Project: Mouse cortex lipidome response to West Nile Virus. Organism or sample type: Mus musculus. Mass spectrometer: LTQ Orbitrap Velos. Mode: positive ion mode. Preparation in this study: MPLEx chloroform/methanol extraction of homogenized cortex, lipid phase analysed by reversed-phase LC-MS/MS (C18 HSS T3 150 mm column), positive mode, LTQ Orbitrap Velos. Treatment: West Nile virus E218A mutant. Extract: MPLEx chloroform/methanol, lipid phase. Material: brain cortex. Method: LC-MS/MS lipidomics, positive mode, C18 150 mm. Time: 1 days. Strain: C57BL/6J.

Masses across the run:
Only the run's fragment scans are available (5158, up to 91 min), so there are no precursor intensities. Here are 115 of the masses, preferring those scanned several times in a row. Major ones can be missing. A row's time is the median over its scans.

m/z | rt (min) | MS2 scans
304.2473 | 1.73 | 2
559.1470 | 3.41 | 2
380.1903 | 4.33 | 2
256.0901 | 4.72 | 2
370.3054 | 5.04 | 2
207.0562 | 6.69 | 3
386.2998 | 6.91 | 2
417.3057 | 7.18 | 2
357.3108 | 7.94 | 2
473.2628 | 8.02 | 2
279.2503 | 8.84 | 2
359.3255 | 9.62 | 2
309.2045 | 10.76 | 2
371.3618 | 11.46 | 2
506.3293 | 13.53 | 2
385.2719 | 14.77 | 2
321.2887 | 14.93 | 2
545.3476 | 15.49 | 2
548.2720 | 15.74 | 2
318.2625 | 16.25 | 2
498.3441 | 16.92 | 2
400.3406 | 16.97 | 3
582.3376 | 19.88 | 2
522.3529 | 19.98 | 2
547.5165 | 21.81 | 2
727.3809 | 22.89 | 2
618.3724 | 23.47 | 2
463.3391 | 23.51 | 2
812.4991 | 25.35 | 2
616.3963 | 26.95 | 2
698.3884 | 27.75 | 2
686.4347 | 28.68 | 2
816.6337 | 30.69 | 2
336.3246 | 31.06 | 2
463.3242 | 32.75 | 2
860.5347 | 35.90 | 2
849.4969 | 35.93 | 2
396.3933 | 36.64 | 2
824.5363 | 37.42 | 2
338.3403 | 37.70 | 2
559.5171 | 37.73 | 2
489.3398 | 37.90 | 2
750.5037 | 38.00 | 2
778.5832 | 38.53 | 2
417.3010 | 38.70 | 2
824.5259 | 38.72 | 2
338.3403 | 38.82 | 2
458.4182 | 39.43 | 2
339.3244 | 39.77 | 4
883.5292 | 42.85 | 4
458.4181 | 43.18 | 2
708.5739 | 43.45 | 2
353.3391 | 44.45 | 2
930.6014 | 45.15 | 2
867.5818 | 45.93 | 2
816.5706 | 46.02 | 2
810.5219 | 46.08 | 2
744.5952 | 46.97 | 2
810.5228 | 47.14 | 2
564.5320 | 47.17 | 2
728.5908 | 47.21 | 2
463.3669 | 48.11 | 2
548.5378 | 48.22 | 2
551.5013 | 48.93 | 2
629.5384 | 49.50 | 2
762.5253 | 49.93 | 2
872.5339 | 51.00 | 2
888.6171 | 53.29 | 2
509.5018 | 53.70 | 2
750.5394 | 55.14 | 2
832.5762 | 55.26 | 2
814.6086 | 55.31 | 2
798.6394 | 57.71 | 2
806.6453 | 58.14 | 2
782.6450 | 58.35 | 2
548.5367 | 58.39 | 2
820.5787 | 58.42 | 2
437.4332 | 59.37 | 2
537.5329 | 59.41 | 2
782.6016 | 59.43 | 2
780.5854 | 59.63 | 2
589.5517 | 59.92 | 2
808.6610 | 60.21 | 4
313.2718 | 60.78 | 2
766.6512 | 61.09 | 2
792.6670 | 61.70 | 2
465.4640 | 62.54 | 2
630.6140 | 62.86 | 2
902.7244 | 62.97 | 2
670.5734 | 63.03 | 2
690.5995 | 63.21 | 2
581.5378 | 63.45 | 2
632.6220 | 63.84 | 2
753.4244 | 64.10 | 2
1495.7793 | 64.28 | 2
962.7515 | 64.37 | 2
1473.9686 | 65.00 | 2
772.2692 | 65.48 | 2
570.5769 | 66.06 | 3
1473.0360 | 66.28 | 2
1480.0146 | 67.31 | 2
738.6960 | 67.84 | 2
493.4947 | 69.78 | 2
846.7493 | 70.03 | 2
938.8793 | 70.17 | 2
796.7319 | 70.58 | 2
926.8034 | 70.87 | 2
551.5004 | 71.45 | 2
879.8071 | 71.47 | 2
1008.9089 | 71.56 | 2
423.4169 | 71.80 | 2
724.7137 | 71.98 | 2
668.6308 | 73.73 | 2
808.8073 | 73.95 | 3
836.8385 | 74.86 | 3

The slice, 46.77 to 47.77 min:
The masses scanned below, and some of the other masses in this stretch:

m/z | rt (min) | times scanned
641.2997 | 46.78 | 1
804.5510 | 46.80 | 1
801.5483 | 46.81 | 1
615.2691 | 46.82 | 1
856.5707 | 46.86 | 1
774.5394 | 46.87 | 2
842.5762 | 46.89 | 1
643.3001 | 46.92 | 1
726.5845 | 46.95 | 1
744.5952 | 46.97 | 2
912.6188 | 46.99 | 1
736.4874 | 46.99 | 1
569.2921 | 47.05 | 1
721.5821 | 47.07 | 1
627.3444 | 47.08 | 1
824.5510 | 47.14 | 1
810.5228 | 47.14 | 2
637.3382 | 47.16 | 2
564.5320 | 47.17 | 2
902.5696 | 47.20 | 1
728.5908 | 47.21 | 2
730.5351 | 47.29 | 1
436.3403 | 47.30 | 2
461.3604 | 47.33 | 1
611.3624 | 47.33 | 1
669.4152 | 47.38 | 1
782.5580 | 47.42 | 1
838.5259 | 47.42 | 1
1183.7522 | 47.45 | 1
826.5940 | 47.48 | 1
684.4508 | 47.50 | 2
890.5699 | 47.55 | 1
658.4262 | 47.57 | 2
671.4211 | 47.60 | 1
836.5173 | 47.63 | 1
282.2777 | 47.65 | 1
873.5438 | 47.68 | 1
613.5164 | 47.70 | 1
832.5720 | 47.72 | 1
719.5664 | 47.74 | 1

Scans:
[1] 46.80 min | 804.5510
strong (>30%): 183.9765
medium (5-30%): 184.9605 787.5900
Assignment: Ion formula probably C46H79NO8P+. Estimated probability 0.61.

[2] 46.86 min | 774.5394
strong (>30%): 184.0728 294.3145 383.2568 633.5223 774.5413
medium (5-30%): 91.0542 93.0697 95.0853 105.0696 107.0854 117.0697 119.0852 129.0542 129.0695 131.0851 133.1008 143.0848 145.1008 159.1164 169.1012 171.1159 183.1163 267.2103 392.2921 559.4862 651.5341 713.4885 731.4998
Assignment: The ion is C45H77NO7P+. Estimated probability 0.99. Likely class: Glycerophospholipids.

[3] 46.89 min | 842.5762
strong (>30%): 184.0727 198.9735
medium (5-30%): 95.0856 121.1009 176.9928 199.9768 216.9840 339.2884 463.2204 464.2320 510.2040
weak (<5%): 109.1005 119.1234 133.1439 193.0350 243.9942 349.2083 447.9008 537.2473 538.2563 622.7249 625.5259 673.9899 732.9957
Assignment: By mass alone: 121.1009 C9H13+, 95.0856 C7H11+.

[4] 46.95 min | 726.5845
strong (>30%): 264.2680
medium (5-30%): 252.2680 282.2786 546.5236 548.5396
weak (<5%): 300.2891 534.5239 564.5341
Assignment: Lipid: HexCer 18:1;O2/18:1 (C42H79NO8, [M+H]+). Double-bond positions are not determined.

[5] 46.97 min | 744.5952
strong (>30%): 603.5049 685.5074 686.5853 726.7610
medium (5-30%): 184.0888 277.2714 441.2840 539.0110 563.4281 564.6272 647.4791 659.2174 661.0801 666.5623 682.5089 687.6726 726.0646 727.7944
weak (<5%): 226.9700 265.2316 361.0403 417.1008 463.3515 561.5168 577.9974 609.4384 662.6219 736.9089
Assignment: Ion formula probably C42H82NO9+. This scan alone may not settle the call.

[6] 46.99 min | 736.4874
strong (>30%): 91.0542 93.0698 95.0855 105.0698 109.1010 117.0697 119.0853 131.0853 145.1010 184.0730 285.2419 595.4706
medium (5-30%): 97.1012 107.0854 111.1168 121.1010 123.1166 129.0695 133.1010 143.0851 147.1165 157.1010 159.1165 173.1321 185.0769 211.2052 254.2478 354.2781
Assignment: The ion is C41H71NO8P+. Estimated probability 1.00. Likely class: Glycerophospholipids.

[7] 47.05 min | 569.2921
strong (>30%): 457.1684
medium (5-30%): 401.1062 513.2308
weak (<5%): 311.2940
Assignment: Mass differences fit C4H8 to 513.2308. Candidate ion formulas, none certain: C29H45O11+, score 0.74.

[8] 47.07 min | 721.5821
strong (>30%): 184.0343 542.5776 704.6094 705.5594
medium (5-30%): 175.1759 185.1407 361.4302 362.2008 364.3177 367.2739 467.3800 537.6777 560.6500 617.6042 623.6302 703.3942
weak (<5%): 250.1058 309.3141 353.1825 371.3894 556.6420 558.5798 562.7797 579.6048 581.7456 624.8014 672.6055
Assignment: Ion formula probably C39H82N2O7P+. This scan alone may not settle the call.

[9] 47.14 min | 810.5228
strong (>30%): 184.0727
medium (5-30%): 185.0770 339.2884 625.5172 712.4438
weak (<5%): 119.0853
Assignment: C44H77NO10P+; most likely C44H76NO10P as [M+H]+. No structure assigned. Estimated probability 0.93. Likely class: Glycerophospholipids.

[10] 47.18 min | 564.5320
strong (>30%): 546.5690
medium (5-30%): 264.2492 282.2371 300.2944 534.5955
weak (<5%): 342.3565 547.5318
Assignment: The ion is C36H70NO3+. This scan alone may not settle the call. Some main peaks are unassigned, so the spectrum may be mixed.

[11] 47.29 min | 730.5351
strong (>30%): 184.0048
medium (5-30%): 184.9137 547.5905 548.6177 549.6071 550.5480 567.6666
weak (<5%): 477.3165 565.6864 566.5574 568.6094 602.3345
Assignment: Ion formula probably C40H77NO8P+. This scan alone may not settle the call. Some main peaks are unassigned, so the spectrum may be mixed.

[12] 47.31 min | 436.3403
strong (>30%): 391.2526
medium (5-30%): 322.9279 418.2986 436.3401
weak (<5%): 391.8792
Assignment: Ion formula probably C26H46NO4+. This scan alone may not settle the call. Some main peaks are unassigned, so the spectrum may be mixed.

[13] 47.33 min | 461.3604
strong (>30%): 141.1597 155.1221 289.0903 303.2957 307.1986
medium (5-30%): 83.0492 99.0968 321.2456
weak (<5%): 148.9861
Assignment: Ion formula probably C29H49O4+. This ion alone may not settle the call. Some main peaks are unassigned, so the spectrum may be mixed.

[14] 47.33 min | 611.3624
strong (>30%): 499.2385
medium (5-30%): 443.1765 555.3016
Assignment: Mass differences fit C4H8 to 555.3016. Ion formula probably C40H52O3P+. Estimated probability 0.66. Likely class: Benzene and substituted derivatives.
Candidates for C40H51O3P [M+H]+, with the chance of each: CC(C)(C)c1ccc(OP(Oc2ccc(-c3ccccc3)cc2)Oc2ccc(C(C)(C)C)cc2C(C)(C)C)c(C(C)(C)C)c1 (in silico): 0.10 | something else: 0.90

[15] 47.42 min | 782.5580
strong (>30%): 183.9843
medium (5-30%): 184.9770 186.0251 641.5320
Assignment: Ion formula probably C44H79NO8P+. The selected precursor is its M+2 isotope peak.

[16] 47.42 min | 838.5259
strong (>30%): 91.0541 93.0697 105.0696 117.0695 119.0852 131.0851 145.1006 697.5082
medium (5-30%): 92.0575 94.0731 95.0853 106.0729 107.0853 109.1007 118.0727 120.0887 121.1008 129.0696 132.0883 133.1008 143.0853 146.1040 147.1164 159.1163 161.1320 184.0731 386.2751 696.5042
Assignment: Mass differences fit C2H8NO4P to 697.5082. Ion formula probably C49H75NO8P+. The selected precursor is its M+2 isotope peak. Estimated probability 0.73.

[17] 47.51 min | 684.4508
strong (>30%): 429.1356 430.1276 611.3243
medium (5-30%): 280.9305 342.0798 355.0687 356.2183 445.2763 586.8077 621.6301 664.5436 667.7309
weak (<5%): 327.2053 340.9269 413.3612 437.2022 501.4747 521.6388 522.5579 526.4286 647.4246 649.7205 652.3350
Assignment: Likely siloxane background ion. This scan alone may not settle the call. Estimated probability 0.93.

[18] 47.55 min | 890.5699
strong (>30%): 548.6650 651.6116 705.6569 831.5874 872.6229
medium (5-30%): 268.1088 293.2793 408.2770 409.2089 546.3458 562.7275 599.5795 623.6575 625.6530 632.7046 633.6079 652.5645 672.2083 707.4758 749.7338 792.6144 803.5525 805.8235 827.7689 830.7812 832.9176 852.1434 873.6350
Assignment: Ion formula probably C46H85NO13P+. This ion alone may not settle the call. Some main peaks are unassigned, so the spectrum may be mixed.

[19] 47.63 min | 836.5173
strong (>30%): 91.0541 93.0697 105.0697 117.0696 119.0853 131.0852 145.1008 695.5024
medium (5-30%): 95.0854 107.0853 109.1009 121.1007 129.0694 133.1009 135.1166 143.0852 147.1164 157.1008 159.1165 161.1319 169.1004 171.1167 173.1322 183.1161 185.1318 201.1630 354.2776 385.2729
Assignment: phosphatidylethanolamine; PE 44:12; C49H74NO8P; [M+H]+.

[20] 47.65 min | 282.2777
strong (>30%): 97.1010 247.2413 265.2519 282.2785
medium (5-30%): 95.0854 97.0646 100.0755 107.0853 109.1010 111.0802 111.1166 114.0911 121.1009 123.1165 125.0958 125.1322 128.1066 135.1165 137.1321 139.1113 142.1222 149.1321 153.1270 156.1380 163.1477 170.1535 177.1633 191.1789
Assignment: Mass differences fit NH3 to 265.2519, H2O + NH3 to 247.2413. A weak lead: FA 18:1 amide, C18H35NO, [M+H]+. Estimated probability 0.53.

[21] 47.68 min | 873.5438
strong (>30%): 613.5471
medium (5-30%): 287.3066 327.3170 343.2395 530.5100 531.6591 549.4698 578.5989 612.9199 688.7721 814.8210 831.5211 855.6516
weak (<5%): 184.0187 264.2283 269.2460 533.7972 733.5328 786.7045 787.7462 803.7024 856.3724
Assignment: A weak lead: PI 37:4, C46H81O13P, [M+H]+. This scan alone may not settle the call. Estimated probability 0.69.

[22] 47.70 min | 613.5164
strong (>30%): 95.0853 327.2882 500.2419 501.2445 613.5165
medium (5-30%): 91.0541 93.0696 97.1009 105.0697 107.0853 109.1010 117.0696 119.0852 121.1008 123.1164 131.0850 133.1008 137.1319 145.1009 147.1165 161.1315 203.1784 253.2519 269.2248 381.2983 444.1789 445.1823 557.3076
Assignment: Ion formula probably C40H69O4+. Estimated probability 0.80.

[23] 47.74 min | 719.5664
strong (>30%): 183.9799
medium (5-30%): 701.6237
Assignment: Ion formula probably C39H80N2O7P+. This scan alone may not settle the call. Estimated probability 0.74.

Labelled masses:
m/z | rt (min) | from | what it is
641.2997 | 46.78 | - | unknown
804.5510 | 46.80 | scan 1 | tentatively C46H79NO8P+
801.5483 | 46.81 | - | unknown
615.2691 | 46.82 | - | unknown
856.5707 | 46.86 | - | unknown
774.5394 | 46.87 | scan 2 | C45H77NO7P+
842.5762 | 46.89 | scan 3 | unknown
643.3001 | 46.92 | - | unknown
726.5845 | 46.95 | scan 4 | HexCer 18:1;O2/18:1, C42H79NO8 [M+H]+
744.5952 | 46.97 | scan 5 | tentatively C42H82NO9+
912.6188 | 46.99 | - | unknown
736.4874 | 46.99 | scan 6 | C41H71NO8P+
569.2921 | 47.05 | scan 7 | unknown
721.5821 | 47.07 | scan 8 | tentatively C39H82N2O7P+
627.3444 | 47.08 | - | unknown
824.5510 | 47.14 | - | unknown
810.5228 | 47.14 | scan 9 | probably C44H76NO10P [M+H]+
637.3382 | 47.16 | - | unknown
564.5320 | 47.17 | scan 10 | probably C36H70NO3+ (the spectrum may be mixed)
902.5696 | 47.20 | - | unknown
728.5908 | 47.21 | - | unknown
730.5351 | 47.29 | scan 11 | tentatively C40H77NO8P+ (the spectrum may be mixed)
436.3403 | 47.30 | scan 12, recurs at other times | tentatively C26H46NO4+ (the spectrum may be mixed) (perhaps background, or a peak's tail)
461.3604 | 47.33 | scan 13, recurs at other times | tentatively C29H49O4+ (the spectrum may be mixed) (perhaps background, or a peak's tail)
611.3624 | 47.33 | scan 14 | tentatively C40H52O3P+
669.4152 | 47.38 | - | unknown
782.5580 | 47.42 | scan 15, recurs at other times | perhaps an isotope peak of C44H79NO8P+ (perhaps background, or a peak's tail)
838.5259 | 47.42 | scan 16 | perhaps an isotope peak of C49H75NO8P+
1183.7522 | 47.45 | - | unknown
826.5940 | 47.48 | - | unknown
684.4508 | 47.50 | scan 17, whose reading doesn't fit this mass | unknown
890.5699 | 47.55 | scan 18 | tentatively C46H85NO13P+ (the spectrum may be mixed)
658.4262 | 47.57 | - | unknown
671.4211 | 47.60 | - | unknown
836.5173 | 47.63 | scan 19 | PE 44:12, C49H74NO8P [M+H]+
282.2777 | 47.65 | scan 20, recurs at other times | tentatively FA 18:1 amide, C18H35NO [M+H]+, usually a lab contaminant (perhaps background, or a peak's tail)
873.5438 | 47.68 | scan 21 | tentatively PI 37:4, C46H81O13P [M+H]+
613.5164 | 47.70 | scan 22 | tentatively C40H69O4+
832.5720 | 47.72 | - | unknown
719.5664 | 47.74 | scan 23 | tentatively C39H80N2O7P+